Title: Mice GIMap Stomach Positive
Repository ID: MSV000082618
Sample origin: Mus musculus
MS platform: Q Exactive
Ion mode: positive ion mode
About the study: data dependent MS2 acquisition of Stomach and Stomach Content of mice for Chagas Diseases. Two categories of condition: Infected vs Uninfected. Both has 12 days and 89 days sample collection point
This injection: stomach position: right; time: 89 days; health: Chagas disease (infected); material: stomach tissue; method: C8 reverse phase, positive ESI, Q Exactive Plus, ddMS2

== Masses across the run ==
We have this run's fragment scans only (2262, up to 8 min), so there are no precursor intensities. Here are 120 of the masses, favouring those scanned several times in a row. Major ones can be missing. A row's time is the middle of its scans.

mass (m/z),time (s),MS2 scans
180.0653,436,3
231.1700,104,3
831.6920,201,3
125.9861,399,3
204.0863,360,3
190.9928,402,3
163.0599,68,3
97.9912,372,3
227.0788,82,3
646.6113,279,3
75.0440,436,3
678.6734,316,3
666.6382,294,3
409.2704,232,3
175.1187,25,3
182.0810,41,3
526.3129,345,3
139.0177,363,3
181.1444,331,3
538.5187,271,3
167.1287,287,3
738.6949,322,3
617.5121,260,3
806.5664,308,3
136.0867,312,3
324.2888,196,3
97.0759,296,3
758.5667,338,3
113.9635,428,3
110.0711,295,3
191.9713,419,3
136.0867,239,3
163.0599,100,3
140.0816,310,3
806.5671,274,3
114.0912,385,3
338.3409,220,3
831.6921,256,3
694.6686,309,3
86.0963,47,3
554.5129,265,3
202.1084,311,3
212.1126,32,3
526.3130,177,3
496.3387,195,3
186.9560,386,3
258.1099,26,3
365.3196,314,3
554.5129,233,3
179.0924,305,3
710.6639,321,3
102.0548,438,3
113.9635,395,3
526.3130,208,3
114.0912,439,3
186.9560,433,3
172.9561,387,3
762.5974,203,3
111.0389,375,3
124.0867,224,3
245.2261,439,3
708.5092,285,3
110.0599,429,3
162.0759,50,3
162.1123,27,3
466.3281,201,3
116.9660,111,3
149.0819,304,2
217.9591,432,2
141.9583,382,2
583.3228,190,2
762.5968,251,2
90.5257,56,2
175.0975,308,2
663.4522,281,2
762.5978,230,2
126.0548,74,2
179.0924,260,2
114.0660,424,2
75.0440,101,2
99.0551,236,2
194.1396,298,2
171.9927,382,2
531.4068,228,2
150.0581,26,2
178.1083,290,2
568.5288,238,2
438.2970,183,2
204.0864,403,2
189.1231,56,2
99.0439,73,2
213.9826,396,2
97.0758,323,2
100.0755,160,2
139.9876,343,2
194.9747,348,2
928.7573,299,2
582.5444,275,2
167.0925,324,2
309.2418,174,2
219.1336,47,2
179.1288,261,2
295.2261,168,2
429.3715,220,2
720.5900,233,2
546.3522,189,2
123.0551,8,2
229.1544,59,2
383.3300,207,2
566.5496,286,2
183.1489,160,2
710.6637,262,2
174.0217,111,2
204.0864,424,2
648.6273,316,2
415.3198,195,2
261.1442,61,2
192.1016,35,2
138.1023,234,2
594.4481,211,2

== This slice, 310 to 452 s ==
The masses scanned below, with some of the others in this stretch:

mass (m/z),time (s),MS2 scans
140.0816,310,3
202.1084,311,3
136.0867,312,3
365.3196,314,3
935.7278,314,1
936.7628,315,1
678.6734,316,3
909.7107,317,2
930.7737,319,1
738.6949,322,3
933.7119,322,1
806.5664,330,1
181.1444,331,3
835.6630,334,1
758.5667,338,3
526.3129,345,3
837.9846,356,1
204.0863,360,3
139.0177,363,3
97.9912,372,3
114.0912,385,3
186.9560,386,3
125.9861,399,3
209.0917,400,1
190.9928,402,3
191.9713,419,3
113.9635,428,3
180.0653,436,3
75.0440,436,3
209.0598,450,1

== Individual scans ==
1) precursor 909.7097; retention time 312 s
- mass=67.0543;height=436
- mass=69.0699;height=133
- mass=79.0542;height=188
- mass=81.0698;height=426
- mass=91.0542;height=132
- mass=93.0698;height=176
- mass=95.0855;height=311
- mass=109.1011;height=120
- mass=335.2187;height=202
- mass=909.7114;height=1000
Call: By mass alone: 109.1011 C8H13+, 95.0855 C7H11+, 93.0698 C7H9+, 91.0542 C7H7+, 81.0698 C6H9+, 79.0542 C6H7+, 69.0699 C5H9+, 67.0543 C5H7+. Possible markers: 91.0542 (benzyl or tropylium).

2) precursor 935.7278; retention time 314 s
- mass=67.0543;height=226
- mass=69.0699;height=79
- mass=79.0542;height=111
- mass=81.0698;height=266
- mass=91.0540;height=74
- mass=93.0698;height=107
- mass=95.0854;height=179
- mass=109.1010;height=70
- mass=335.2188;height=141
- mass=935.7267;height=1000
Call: Likely formula C57H100O8 ([M+Na]+, ion C57H100NaO8+). Estimated probability 0.80.
Fragment ions:
  67.0543 C5H7+
  69.0699 C5H9+
  79.0542 C6H7+
  81.0698 C6H9+
  91.0540 C7H7+
  93.0698 C7H9+
  95.0854 C7H11+
  109.1010 C8H13+
  335.2188 C18H32NaO4+
  935.7267 precursor

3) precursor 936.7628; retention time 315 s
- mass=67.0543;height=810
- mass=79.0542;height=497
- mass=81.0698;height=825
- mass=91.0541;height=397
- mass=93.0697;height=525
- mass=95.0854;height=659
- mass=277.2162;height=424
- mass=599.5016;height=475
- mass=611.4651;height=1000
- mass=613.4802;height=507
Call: Best ion formula, uncertain: C57H103NNaO7+. Another ion of the same compound would help confirm this. Estimated probability 0.58.
Fragment ions:
  67.0543 C5H7+
  79.0542 C6H7+
  81.0698 C6H9+
  91.0541 C7H7+
  93.0697 C7H9+
  95.0854 C7H11+
  277.2162 C18H29O2+

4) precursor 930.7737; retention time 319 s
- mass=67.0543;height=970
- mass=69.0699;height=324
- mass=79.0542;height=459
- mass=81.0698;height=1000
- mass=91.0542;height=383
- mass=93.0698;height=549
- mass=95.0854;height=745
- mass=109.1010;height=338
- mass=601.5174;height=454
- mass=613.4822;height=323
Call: Best ion formula, uncertain: C57H104NO8+. Estimated probability 0.57.
Fragment ions:
  67.0543 C5H7+
  69.0699 C5H9+
  79.0542 C6H7+
  81.0698 C6H9+
  91.0542 C7H7+
  93.0698 C7H9+
  95.0854 C7H11+
  109.1010 C8H13+
  601.5174 C39H69O4+
  613.4822 C39H65O5+

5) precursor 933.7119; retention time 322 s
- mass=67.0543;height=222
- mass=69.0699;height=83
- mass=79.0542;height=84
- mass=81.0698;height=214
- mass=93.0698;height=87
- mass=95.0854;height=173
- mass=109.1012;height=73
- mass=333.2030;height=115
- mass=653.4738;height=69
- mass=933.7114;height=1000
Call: Best ion formula, uncertain: C57H98NaO8+.
Fragment ions:
  67.0543 C5H7+
  69.0699 C5H9+
  79.0542 C6H7+
  81.0698 C6H9+
  93.0698 C7H9+
  95.0854 C7H11+
  109.1012 C8H13+
  333.2030 C18H30NaO4+
  653.4738 C39H66NaO6+
  933.7114 precursor

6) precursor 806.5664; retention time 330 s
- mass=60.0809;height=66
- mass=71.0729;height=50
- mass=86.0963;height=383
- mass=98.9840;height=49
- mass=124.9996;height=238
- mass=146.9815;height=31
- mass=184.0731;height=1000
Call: [M+H]+ of PC 38:6, C46H80NO8P. Estimated probability 0.99.
Fragment ions:
  60.0809 C3H10N+
  86.0963 C5H12N+
  98.9840 H4O4P+
  124.9996 C2H6O4P+
  184.0731 C5H15NO4P+

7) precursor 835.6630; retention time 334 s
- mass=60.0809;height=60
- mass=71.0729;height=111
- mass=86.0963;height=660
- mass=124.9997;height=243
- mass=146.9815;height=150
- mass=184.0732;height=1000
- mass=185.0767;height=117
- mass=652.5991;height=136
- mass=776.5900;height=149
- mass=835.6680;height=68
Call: Ion formula C47H93N2NaO6P+; adduct and structure open. Estimated probability 0.92.
Fragment ions:
  60.0809 C3H10N+
  86.0963 C5H12N+
  146.9815 C2H5NaO4P+
  652.5991 C42H79NNaO2+ (C5H14NO4P lost)
  776.5900 C44H84NNaO6P+ (C3H9N lost)
  835.6680 precursor

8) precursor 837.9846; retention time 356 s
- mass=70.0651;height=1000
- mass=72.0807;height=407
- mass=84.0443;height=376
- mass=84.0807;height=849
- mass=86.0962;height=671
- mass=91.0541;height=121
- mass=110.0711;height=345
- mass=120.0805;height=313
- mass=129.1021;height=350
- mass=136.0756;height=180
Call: By mass alone: 136.0756 C8H10NO+, 129.1021 C6H13N2O+, 120.0805 C8H10N+, 110.0711 C5H8N3+, 91.0541 C7H7+, 86.0962 C5H12N+, 84.0807 C5H10N+, 84.0443 C4H6NO+, 72.0807 C4H10N+, 70.0651 C4H8N+. Possible markers: 136.0756 (tyrosine immonium), 120.0805 (phenylalanine immonium), 110.0711 (histidine immonium).

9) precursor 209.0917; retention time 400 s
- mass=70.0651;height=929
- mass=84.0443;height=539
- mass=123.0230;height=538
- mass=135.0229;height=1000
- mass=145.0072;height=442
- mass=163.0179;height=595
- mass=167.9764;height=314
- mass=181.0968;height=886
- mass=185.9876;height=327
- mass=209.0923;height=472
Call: Best ion formula, uncertain: C10H13N2O3+. Another ion of the same compound would help confirm this.

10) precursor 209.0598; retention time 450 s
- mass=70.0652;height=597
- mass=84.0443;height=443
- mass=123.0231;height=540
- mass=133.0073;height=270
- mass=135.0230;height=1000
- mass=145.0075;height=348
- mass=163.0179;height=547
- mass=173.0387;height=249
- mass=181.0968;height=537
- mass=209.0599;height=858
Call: Losses from the precursor: 2 H2O to 173.0387, C2H6O to 163.0179. By mass alone: 84.0443 C4H6NO+, 70.0652 C4H8N+. Possible markers: 84.0443 (glutamate or glutamine fragment), 70.0652 (proline immonium).

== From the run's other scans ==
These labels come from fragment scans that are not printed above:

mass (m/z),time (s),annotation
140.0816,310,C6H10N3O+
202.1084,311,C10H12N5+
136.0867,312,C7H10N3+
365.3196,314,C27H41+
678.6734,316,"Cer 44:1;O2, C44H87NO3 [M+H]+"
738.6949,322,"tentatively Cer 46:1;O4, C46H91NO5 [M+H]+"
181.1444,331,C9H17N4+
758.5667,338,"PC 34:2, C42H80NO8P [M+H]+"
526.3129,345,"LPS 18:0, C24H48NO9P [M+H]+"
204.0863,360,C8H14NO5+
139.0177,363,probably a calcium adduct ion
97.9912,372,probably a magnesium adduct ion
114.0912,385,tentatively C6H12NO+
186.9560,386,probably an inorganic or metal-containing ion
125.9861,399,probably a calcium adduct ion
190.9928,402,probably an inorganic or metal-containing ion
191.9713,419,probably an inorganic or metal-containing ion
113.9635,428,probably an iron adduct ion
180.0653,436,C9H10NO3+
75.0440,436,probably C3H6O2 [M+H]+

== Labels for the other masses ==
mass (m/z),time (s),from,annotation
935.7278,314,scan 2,probably C57H100O8 [M+Na]+
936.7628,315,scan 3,tentatively C57H103NNaO7+
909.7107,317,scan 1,unassigned
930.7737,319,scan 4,tentatively C57H104NO8+
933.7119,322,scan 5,tentatively C57H98NaO8+
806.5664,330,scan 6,"PC 38:6, C46H80NO8P [M+H]+"
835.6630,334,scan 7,C47H93N2NaO6P+
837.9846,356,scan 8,unassigned
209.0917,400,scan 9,tentatively C10H13N2O3+
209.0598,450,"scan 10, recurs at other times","unassigned (perhaps background, or a peak's tail)"